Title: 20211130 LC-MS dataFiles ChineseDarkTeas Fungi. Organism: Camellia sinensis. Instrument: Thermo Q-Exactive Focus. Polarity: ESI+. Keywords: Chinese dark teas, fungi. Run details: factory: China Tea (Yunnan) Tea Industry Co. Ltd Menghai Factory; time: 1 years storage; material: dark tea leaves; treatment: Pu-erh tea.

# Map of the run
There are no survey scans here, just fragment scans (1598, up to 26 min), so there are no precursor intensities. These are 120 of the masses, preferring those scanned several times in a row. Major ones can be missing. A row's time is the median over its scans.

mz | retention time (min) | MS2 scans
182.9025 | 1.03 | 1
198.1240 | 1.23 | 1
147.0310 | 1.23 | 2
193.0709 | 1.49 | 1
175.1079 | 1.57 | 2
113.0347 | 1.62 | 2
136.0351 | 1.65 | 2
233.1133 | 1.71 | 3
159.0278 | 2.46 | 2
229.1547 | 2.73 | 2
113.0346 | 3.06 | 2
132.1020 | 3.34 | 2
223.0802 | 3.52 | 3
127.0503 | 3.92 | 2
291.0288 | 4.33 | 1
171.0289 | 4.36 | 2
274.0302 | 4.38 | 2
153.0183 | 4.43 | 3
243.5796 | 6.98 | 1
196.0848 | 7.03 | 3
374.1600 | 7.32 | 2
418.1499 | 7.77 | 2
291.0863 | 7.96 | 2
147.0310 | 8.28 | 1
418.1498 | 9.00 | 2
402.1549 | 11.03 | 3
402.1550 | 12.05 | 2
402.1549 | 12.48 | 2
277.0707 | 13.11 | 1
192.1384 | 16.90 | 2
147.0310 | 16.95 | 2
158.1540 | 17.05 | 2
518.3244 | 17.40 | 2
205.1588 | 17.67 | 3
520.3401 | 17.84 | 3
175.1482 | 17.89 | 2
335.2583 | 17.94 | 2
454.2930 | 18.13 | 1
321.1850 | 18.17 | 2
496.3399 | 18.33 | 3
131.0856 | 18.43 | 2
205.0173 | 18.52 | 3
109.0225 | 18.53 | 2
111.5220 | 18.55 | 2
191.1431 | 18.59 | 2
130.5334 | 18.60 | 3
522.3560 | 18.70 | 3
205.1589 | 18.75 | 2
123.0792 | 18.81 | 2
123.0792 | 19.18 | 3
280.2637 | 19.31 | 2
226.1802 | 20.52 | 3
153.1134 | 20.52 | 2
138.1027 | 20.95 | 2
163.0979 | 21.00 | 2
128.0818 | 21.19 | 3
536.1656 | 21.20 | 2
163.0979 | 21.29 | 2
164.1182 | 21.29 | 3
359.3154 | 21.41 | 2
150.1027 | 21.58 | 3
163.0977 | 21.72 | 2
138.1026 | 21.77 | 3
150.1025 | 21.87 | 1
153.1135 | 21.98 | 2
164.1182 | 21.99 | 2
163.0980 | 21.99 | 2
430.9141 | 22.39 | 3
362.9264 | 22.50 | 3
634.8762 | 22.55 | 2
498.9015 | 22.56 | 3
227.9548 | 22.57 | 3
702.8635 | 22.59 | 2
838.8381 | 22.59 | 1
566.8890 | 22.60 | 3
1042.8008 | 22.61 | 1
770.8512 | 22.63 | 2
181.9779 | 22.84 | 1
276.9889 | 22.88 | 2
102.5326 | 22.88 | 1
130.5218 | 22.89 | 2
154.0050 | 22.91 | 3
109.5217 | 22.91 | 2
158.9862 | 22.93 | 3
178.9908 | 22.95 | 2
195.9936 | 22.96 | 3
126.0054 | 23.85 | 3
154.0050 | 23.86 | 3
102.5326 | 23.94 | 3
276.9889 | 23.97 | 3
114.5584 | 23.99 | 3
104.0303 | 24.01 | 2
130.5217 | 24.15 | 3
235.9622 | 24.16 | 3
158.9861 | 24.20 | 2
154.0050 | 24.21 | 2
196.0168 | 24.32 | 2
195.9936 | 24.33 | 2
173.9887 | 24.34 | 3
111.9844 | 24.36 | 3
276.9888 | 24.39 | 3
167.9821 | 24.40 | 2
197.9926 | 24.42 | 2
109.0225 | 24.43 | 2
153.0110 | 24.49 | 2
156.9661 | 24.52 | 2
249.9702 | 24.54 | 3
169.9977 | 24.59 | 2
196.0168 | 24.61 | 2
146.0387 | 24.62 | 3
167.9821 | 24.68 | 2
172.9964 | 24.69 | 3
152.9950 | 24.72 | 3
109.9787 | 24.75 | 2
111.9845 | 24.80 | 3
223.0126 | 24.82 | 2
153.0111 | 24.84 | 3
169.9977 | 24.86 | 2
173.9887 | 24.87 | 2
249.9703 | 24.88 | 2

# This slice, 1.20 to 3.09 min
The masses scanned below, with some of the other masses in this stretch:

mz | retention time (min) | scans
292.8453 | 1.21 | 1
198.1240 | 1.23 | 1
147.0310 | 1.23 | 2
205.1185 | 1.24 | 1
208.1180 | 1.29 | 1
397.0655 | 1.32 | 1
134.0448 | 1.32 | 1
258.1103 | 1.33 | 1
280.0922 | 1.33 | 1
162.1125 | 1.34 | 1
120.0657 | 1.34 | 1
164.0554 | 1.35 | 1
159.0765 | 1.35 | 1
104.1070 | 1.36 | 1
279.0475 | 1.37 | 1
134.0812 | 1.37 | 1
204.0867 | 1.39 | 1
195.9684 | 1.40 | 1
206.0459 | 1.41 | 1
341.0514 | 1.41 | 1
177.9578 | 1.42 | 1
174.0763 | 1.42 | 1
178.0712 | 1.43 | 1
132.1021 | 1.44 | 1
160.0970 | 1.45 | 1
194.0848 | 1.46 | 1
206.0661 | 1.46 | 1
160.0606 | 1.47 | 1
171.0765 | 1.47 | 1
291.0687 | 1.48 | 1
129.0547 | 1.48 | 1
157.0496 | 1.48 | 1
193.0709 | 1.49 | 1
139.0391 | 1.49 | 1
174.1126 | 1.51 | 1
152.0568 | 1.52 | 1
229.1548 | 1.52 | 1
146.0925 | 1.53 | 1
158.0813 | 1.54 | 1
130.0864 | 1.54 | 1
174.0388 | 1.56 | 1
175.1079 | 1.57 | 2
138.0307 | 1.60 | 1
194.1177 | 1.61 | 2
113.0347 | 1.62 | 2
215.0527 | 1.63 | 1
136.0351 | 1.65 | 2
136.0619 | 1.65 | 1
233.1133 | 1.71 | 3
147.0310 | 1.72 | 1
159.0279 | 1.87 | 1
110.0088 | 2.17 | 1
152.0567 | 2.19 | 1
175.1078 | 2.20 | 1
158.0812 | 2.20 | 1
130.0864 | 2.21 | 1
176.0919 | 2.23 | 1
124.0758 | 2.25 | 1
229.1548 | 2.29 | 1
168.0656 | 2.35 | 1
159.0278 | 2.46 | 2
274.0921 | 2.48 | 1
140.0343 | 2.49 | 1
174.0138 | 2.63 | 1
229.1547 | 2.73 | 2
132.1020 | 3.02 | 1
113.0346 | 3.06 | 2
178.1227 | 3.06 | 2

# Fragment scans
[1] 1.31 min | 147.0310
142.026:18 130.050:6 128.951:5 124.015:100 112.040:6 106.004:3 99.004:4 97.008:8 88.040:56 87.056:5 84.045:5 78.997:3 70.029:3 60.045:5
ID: By mass alone: 112.040 C5H6NO2+, 87.056 C3H7N2O+. No formula scored well. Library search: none.

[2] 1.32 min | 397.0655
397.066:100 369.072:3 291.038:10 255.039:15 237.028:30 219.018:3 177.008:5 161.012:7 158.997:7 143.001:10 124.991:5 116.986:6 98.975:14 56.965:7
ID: Likely calcium adduct ion: CaC12H21O12+.

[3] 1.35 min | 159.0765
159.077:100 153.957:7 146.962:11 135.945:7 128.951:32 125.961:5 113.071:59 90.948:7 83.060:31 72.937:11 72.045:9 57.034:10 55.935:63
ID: Ion formula probably C6H11N2O3+.

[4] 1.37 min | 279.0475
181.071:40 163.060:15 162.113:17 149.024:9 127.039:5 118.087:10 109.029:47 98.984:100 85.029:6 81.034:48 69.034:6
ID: C6H16O10P+; most likely C6H15O10P as [M+H]+. No structure assigned.
Peaks: 69.034 = C4H5O+; 81.034 = C5H5O+; 85.029 = C4H5O2+; 98.984 = H4O4P+ (C6H12O6 lost); 109.029 = C6H5O2+; 127.039 = C6H7O3+; 181.071 = C6H13O6+ (H3PO4 lost)
Possible structures for C6H15O10P [M+H]+ (probability): O=P(O)(O)OC(O)C(O)C(O)C(O)C(O)CO, p=0.15; O=P(O)(O)OCC(O)C(O)C(O)C(O)C(O)O (in silico), p=0.11; none of these, p=0.74

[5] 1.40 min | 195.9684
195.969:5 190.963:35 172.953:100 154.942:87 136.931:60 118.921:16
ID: Likely inorganic or metal-containing ion.

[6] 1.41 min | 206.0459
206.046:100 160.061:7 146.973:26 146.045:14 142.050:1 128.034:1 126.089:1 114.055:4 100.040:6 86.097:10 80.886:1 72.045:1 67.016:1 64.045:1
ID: [M+Na]+ of C5H13NO4S, probably choline sulfate, C[N+](C)(C)CCOS(=O)(=O)[O-]. Class: Organic sulfuric acids and derivatives.
Peaks: 86.097 = C5H12N+ (HNaO4S lost); 100.040 = C4H6NO2+; 114.055 = C5H8NO2+; 126.089 = C5H13NNaO+ (*OCC[N+](C)(C)C); 146.973 = C2H4NaO4S+ (C3H9N lost); 206.046 = C5H13NNaO4S+ precursor
Possible structures for C5H13NO4S [M+Na]+ (probability): choline sulfate, C[N+](C)(C)CCOS(=O)(=O)[O-], p=0.80; none of these, p=0.20

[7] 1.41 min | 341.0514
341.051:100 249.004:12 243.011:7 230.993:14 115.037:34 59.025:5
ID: C9H18NaO10S+; most likely C9H18O10S as [M+Na]+. No structure assigned.
Peaks: 115.037 = C3H8NaO3+; 249.004 = C6H10NaO7S+ (C3H8O3 lost); 341.051 = C9H18NaO10S+ precursor
Possible structures for C9H18O10S [M+Na]+ (probability): O=S(=O)(O)CC1OC(OCC(O)CO)C(O)C(O)C1O, p=0.45; O=S(=O)(O)CC1OC(OC(CO)CO)C(O)C(O)C1O, p=0.16; none of these, p=0.39

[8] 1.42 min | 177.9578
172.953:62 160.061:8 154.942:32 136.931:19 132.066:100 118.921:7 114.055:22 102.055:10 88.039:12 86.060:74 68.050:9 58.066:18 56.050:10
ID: Likely inorganic or metal-containing ion. This scan alone may not settle the call.

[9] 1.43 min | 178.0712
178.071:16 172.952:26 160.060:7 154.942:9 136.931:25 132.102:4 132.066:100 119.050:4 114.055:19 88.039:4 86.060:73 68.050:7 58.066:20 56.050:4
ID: C6H12NO5+; most likely C6H11NO5 as [M+H]+. No structure assigned.
Peaks: 56.050 = C3H6N+ (C3H6O5 lost); 58.066 = C3H8N+ (C3H4O5 lost); 68.050 = C4H6N+ (C2H6O5 lost); 86.060 = C4H8NO+ (C2H4O4 lost); 88.039 = C3H6NO2+ (C3H6O3 lost); 114.055 = C5H8NO2+ (CH2O2 + H2O lost); 132.066 = C5H10NO3+ (CH2O2 lost); 160.060 = C6H10NO4+ (H2O lost); 178.071 = C6H12NO5+ precursor
Possible structures for C6H11NO5 [M+H]+ (probability): 2-(carboxymethylamino)-3-hydroxybutanoic acid, CC(O)C(NCC(=O)O)C(=O)O, p=0.45; CC(NC(CO)C(=O)O)C(=O)O (in silico), p=0.04; N-(2-hydroxyethyl)iminodiacetic acid, O=C(O)CN(CCO)CC(=O)O, p=0.03; none of these, p=0.48

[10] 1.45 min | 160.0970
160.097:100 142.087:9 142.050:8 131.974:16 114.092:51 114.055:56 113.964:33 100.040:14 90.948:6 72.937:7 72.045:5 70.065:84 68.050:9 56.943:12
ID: C7H14NO3+; most likely C7H13NO3 as [M+H]+. No structure assigned.
Peaks: 68.050 = C4H6N+ (C3H8O3 lost); 70.065 = C4H8N+ (C3H6O3 lost); 72.045 = C3H6NO+ (C4H8O2 lost); 100.040 = C4H6NO2+ (C3H8O lost); 114.055 = C5H8NO2+ (C2H6O lost); 114.092 = C6H12NO+ (CH2O2 lost); 142.087 = C7H12NO2+ (H2O lost); 160.097 = C7H14NO3+ precursor
Possible structures for C7H13NO3 [M+H]+ (probability): Medicanine, O=C(O)C1CCN1CCCO, p=0.42; 1-(2-hydroxyethyl)pyrrolidine-2-carboxylic acid, O=C(O)C1CCCN1CCO, p=0.06; 1-(1-hydroxyethyl)pyrrolidine-2-carboxylic acid, CC(O)N1CCCC1C(=O)O, p=0.05; none of these, p=0.47

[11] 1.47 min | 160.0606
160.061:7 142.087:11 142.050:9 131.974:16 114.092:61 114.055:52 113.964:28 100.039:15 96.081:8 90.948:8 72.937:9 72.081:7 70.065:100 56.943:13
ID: Ion formula C6H10NO4+; adduct and structure open.
Peaks: 70.065 = C4H8N+ (C2H2O4 lost); 72.081 = C4H10N+ (C2O4 lost); 100.039 = C4H6NO2+ (C2H4O2 lost); 114.055 = C5H8NO2+ (CH2O2 lost); 142.050 = C6H8NO3+ (H2O lost); 160.061 = C6H10NO4+ precursor
Possible structures for C6H9NO4 [M+H]+ (probability): 2-(ethylideneamino)butanedioic acid, CC=NC(CC(=O)O)C(=O)O, p=0.07; pyrrolidine-1,2-dicarboxylic acid, O=C(O)C1CCCN1C(=O)O, p=0.05; 2-iminohexanedioic acid, N=C(CCCC(=O)O)C(=O)O, p=0.04; none of these, p=0.84

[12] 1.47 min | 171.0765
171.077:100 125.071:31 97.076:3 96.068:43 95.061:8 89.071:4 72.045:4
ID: [M+H]+ of C7H10N2O3; best candidate, uncertain: 1-methyl-5-imidazolelactic acid, Cn1cncc1CC(O)C(=O)O.
Peaks: 72.045 = C3H6NO+ (C4H5NO2 lost); 89.071 = C3H9N2O+ (C4H2O2 lost); 95.061 = C5H7N2+ (C2H4O3 lost); 97.076 = C5H9N2+ (C2H2O3 lost); 125.071 = C6H9N2O+ (CH2O2 lost); 171.077 = C7H11N2O3+ precursor
Possible structures for C7H10N2O3 [M+H]+ (probability): 1-methyl-5-imidazolelactic acid, Cn1cncc1CC(O)C(=O)O, p=0.63; 2-hydroxy-3-(1-methylimidazol-4-yl)propanoic acid, Cn1cnc(CC(O)C(=O)O)c1, p=0.07; none of these, p=0.30

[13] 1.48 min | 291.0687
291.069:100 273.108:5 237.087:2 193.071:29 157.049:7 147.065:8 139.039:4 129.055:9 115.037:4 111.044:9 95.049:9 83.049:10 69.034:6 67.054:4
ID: Neutral losses: C6H8O6 to 115.037. By mass alone: 147.065 C6H11O4+, 139.039 C7H7O3+, 129.055 C6H9O3+, 111.044 C6H7O2+, 95.049 C6H7O+, 83.049 C5H7O+, 69.034 C4H5O+, 67.054 C5H7+. Ranked ion formulas (unconfirmed): C9H16NaO9+ 0.30. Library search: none.

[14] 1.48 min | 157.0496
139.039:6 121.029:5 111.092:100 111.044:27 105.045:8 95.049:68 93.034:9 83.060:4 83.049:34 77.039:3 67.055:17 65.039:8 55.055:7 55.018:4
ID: Ion formula C7H9O4+; adduct and structure open. May be an in-source fragment.
Peaks: 55.055 = C4H7+ (C3H2O4 lost); 65.039 = C5H5+ (C2H4O4 lost); 67.055 = C5H7+ (C2H2O4 lost); 83.049 = C5H7O+ (C2H2O3 lost); 93.034 = C6H5O+ (CH2O2 + H2O lost); 95.049 = C6H7O+ (CH2O3 lost); 111.044 = C6H7O2+ (CH2O2 lost); 121.029 = C7H5O2+ (2 H2O lost); 139.039 = C7H7O3+ (H2O lost)

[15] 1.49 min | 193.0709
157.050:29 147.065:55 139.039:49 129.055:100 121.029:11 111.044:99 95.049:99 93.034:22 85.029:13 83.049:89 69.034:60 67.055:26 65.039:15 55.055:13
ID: Quinic acid, C7H12O6, [M+H]+, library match (level 2). SMILES O=C(O)C1(O)CC(O)C(O)C(O)C1.
Peaks: 55.055 = C4H7+ (C3H6O6 lost); 65.039 = C5H5+; 67.055 = C5H7+ (C2H6O6 lost); 69.034 = C4H5O+ (C3H8O5 lost); 83.049 = C5H7O+ (C2H6O5 lost); 85.029 = C4H5O2+ (C3H8O4 lost); 93.034 = C6H5O+; 95.049 = C6H7O+; 111.044 = C6H7O2+; 121.029 = C7H5O2+; 129.055 = C6H9O3+ (CH2O2 + H2O lost); 139.039 = C7H7O3+ (3 H2O lost); 147.065 = C6H11O4+ (CH2O2 lost); 157.050 = C7H9O4+ (2 H2O lost)

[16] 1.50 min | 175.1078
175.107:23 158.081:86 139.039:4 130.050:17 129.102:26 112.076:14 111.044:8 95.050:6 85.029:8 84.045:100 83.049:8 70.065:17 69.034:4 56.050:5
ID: [M+H]+ of C7H14N2O3, probably Theanine, CCNC(=O)CCC(N)C(=O)O.
Peaks: 56.050 = C3H6N+ (C4H9NO3 lost); 69.034 = C4H5O+ (C3H10N2O2 lost); 70.065 = C4H8N+ (C3H7NO3 lost); 83.049 = C5H7O+ (C2H8N2O2 lost); 84.045 = C4H6NO+ (C3H9NO2 lost); 85.029 = C4H5O2+ (C3H10N2O lost); 95.050 = C6H7O+; 111.044 = C6H7O2+; 112.076 = C6H10NO+ (CH5NO2 lost); 129.102 = C6H13N2O+ (CH2O2 lost); 130.050 = C5H8NO3+ (C2H7N lost); 158.081 = C7H12NO3+ (NH3 lost); 175.107 = C7H15N2O3+ precursor
Possible structures for C7H14N2O3 [M+H]+ (probability): Theanine, CCNC(=O)CCC(N)C(=O)O, p=0.86; none of these, p=0.14

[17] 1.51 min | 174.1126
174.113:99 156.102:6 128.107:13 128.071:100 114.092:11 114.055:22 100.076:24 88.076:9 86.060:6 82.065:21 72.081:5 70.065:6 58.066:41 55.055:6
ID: Ion formula C8H16NO3+; adduct and structure open.
Peaks: 55.055 = C4H7+ (C4H9NO3 lost); 58.066 = C3H8N+ (C5H8O3 lost); 70.065 = C4H8N+ (C4H8O3 lost); 72.081 = C4H10N+ (C4H6O3 lost); 82.065 = C5H8N+ (C3H8O3 lost); 86.060 = C4H8NO+ (C4H8O2 lost); 88.076 = C4H10NO+ (C4H6O2 lost); 100.076 = C5H10NO+ (C3H6O2 lost); 114.055 = C5H8NO2+ (C3H8O lost); 114.092 = C6H12NO+ (C2H4O2 lost); 128.071 = C6H10NO2+ (C2H6O lost); 128.107 = C7H14NO+ (CH2O2 lost); 156.102 = C8H14NO2+ (H2O lost); 174.113 = C8H16NO3+ precursor

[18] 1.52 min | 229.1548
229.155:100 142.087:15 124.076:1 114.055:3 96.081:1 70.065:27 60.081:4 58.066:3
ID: [M]+ of C11H21N2O3; a weak lead is Tmap, CC(C(=O)N1CCCC1C(=O)[O-])[N+](C)(C)C or something close to it.
Peaks: 58.066 = C3H8N+ (C8H13NO3 lost); 60.081 = C3H10N+ (C8H11NO3 lost); 70.065 = C4H8N+ (C7H13NO3 lost); 114.055 = C5H8NO2+ (C6H13NO lost); 142.087 = C7H12NO2+ (C4H9NO lost); 229.155 = C11H21N2O3+ precursor
Possible structures for C11H20N2O3 [M]+ (probability): Tmap, CC(C(=O)N1CCCC1C(=O)[O-])[N+](C)(C)C, p=0.44; none of these, p=0.56

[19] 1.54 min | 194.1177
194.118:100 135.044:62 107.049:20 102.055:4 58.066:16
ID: [M]+ of C11H16NO2; a weak lead is (4-carboxyphenyl)methyl-trimethylazanium, C[N+](C)(C)Cc1ccc(C(=O)O)cc1 or something close to it.
Peaks: 58.066 = C3H8N+ (C8H8O2 lost); 102.055 = C4H8NO2+ (C7H8 lost); 107.049 = C7H7O+ (C4H9NO lost); 135.044 = C8H7O2+ (C3H9N lost); 194.118 = C11H16NO2+ precursor
Possible structures for C11H16NO2 [M]+ (probability): (4-carboxyphenyl)methyl-trimethylazanium, C[N+](C)(C)Cc1ccc(C(=O)O)cc1, p=0.35; (3-carboxyphenyl)methyl-trimethylazanium, C[N+](C)(C)Cc1cccc(C(=O)O)c1, p=0.06; none of these, p=0.59

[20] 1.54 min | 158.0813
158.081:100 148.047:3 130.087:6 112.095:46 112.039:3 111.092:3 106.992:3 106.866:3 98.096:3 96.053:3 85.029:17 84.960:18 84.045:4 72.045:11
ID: Elutes with scan 16, and the two masses fit one molecule, C7H14N2O3, as [M+H]+ there and [M+H-NH3]+ here. So this ion is probably C7H12NO3+.

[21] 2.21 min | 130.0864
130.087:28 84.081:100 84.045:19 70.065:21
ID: Ion formula C6H12NO2+; adduct and structure open.
Peaks: 70.065 = C4H8N+ (C2H4O2 lost); 84.045 = C4H6NO+ (C2H6O lost); 84.081 = C5H10N+ (CH2O2 lost); 130.087 = C6H12NO2+ precursor

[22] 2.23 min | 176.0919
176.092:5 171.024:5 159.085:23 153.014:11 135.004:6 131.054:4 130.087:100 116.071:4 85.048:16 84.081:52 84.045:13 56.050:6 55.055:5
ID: C7H14NO4+; most likely C7H13NO4 as [M+H]+. No structure assigned.
Peaks: 55.055 = C4H7+ (C3H7NO4 lost); 56.050 = C3H6N+ (C4H8O4 lost); 84.045 = C4H6NO+ (C3H8O3 lost); 84.081 = C5H10N+ (C2H4O4 lost); 116.071 = C5H10NO2+ (C2H4O2 lost); 130.087 = C6H12NO2+ (CH2O2 lost); 176.092 = C7H14NO4+ precursor

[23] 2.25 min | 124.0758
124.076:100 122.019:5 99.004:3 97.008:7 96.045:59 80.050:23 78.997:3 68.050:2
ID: Ion formula C7H10NO+; adduct and structure open.
Peaks: 80.050 = C5H6N+ (C2H4O lost); 96.045 = C5H6NO+ (C2H4 lost); 124.076 = C7H10NO+ precursor
Possible structures for C7H10NO [M]+ (probability): 1-ethylpyridin-1-ium-3-ol, CC[n+]1cccc(O)c1, p=0.23; none of these, p=0.77

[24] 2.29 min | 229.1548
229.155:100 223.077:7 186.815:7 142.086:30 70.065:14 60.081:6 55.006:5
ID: Ion formula C11H21N2O3+; adduct and structure open.
Peaks: 60.081 = C3H10N+ (C8H11NO3 lost); 70.065 = C4H8N+ (C7H13NO3 lost); 142.086 = C7H12NO2+ (C4H9NO lost); 229.155 = C11H21N2O3+ precursor
Possible structures (probability): Tmap, CC(C(=O)N1CCCC1C(=O)[O-])[N+](C)(C)C as [M]+, p=0.10; C[N+](C)(C)CCC(=O)N1CCCC1C(=O)O as [M]+ (in silico), p=0.03; none of these, p=0.87

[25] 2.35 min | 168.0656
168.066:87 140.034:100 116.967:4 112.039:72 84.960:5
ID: C8H10NO3+; most likely C8H9NO3 as [M+H]+. No structure assigned.
Peaks: 112.039 = C5H6NO2+ (C3H4O lost); 140.034 = C6H6NO3+ (C2H4 lost); 168.066 = C8H10NO3+ precursor

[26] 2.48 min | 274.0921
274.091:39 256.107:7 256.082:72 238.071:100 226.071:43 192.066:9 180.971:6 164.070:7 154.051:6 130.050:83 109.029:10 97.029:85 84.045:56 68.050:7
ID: Ion formula C11H16NO7+; adduct and structure open.
Peaks: 68.050 = C4H6N+; 84.045 = C4H6NO+ (C7H10O6 lost); 97.029 = C5H5O2+ (C6H11NO5 lost); 109.029 = C6H5O2+ (C5H11NO5 lost); 130.050 = C5H8NO3+ (C6H8O4 lost); 154.051 = C7H8NO3+ (C4H8O4 lost); 164.070 = C9H10NO2+ (C2H6O5 lost); 192.066 = C10H10NO3+; 226.071 = C10H12NO5+ (CH4O2 lost); 238.071 = C11H12NO5+ (2 H2O lost); 256.082 = C11H14NO6+ (H2O lost); 274.091 = C11H16NO7+ precursor
Possible structures for C11H17NO8 [M+H-H2O]+ (probability): N-Fructosyl pyroglutamate, O=C(O)C1CCC(=O)N1CC1(O)OC(CO)C(O)C1O, p=0.12; O=C(O)C1CCC(=O)N1CC1(O)OCC(O)C(O)C1O, p=0.07; O=C(CN1C(=O)CCC1C(=O)O)C(O)C(O)C(O)CO, p=0.04; none of these, p=0.77

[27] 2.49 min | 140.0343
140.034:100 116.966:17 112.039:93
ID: C6H6NO3+; most likely C6H5NO3 as [M+H]+. No structure assigned.
Peaks: 112.039 = C5H6NO2+ (CO lost); 140.034 = C6H6NO3+ precursor
Possible structures for C6H5NO3 [M+H]+ (probability): 6-oxo-1H-pyridine-2-carboxylic acid, O=C(O)c1cccc(=O)[nH]1, p=0.06; 5-Hydroxypicolinic acid, O=C(O)c1ccc(O)cn1, p=0.04; none of these, p=0.90

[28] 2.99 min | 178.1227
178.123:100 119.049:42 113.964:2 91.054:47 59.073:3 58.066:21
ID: Ion formula C11H16NO+; adduct and structure open.
Peaks: 58.066 = C3H8N+ (C8H8O lost); 91.054 = C7H7+ (C4H9NO lost); 119.049 = C8H7O+ (C3H9N lost); 178.123 = C11H16NO+ precursor
Possible structures for C11H16NO [M]+ (probability): (3-formylphenyl)methyl-trimethylazanium, C[N+](C)(C)Cc1cccc(C=O)c1, p=0.34; (2-formylphenyl)methyl-trimethylazanium, C[N+](C)(C)Cc1ccccc1C=O, p=0.27; trimethyl(phenacyl)azanium, C[N+](C)(C)CC(=O)c1ccccc1, p=0.16; (4-formylphenyl)methyl-trimethylazanium, C[N+](C)(C)Cc1ccc(C=O)cc1, p=0.04; none of these, p=0.19

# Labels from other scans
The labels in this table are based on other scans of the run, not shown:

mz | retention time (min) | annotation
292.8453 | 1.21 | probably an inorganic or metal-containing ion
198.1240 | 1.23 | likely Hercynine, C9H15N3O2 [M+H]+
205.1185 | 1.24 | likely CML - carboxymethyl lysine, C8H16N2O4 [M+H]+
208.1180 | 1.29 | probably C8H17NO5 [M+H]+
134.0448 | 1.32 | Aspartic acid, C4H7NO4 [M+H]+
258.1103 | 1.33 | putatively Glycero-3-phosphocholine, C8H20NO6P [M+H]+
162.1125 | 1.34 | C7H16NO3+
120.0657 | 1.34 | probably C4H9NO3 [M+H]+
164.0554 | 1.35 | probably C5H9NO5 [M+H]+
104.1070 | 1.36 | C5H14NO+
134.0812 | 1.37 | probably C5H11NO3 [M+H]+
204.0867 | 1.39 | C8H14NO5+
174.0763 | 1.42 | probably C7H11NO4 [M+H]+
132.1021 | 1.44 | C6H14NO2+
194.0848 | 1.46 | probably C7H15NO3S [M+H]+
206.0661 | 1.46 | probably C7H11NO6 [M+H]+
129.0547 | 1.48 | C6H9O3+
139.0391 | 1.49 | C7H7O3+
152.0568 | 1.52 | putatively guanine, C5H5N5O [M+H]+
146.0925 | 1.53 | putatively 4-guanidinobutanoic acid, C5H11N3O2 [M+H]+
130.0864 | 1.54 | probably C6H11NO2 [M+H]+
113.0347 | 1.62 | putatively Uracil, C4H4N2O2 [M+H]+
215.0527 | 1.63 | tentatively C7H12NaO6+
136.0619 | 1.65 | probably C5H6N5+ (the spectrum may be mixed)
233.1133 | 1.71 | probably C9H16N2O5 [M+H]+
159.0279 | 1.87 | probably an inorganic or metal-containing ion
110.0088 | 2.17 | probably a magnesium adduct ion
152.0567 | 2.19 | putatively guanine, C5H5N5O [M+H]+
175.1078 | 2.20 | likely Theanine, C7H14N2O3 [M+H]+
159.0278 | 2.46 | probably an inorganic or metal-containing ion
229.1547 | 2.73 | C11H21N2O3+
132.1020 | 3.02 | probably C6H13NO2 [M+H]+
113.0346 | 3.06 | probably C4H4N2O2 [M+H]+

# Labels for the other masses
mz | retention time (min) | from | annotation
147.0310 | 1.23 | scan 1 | unknown
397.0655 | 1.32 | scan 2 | probably a calcium adduct ion
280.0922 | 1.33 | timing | probably [M+Na]+ of the molecule that gives 258.1103 (putatively Glycero-3-phosphocholine)
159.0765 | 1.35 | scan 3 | tentatively C6H11N2O3+
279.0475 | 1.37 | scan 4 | probably C6H15O10P [M+H]+
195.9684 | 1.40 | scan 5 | probably an inorganic or metal-containing ion
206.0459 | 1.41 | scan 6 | likely choline sulfate, C5H13NO4S [M+Na]+
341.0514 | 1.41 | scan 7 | probably C9H18O10S [M+Na]+
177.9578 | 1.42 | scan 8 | probably an inorganic or metal-containing ion
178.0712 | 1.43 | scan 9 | probably C6H11NO5 [M+H]+
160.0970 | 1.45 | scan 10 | probably C7H13NO3 [M+H]+
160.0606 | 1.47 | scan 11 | C6H10NO4+
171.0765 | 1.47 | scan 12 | tentatively 1-methyl-5-imidazolelactic acid, C7H10N2O3 [M+H]+
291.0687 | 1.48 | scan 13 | unknown
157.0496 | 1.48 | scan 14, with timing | probably [M+H-2H2O]+ of the molecule that gives 193.0709 (putatively Quinic acid)
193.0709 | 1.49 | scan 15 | putatively Quinic acid, C7H12O6 [M+H]+
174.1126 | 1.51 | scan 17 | C8H16NO3+
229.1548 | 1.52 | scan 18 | tentatively Tmap or an isomer, C11H21N2O3 [M]+
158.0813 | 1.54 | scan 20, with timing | probably [M+H-NH3]+ of the molecule that gives 175.1079 (likely Theanine)
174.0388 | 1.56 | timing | probably [M+Na]+ of the molecule that gives 152.0568 (putatively guanine)
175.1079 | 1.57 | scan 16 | likely Theanine, C7H14N2O3 [M+H]+
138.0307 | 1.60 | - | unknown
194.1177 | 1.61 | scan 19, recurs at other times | tentatively (4-carboxyphenyl)methyl-trimethylazanium or an isomer, C11H16NO2 [M]+, usually a lab contaminant (perhaps background, or a peak's tail)
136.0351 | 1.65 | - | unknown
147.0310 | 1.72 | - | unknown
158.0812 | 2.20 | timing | probably [M+H-NH3]+ of the molecule that gives 175.1078 (likely Theanine)
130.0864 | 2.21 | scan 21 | C6H12NO2+
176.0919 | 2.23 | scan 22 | probably C7H13NO4 [M+H]+
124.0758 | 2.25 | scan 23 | C7H10NO+
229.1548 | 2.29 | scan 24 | C11H21N2O3+
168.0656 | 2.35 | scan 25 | probably C8H9NO3 [M+H]+
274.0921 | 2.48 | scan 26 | C11H16NO7+
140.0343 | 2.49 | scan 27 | probably C6H5NO3 [M+H]+
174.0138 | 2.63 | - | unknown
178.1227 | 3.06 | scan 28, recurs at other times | C11H16NO+ (perhaps background, or a peak's tail)

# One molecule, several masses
- At 1.33 min, 2 masses probably come from one molecule, putatively Glycero-3-phosphocholine (C8H20NO6P): 258.1103 [M+H]+ and 280.0922 [M+Na]+.
- At 1.49 min, 2 masses probably come from one molecule, putatively Quinic acid (C7H12O6): 193.0709 [M+H]+ and 157.0496 [M+H-2H2O]+.
- At 1.52 min, 2 masses probably come from one molecule, putatively guanine (C5H5N5O): 152.0568 [M+H]+ and 174.0388 [M+Na]+.
- At 1.57 min, 2 masses probably come from one molecule, likely Theanine (C7H14N2O3): 175.1079 [M+H]+ and 158.0813 [M+H-NH3]+.
- At 2.20 min, 2 masses probably come from one molecule, likely Theanine (C7H14N2O3): 175.1078 [M+H]+ and 158.0812 [M+H-NH3]+.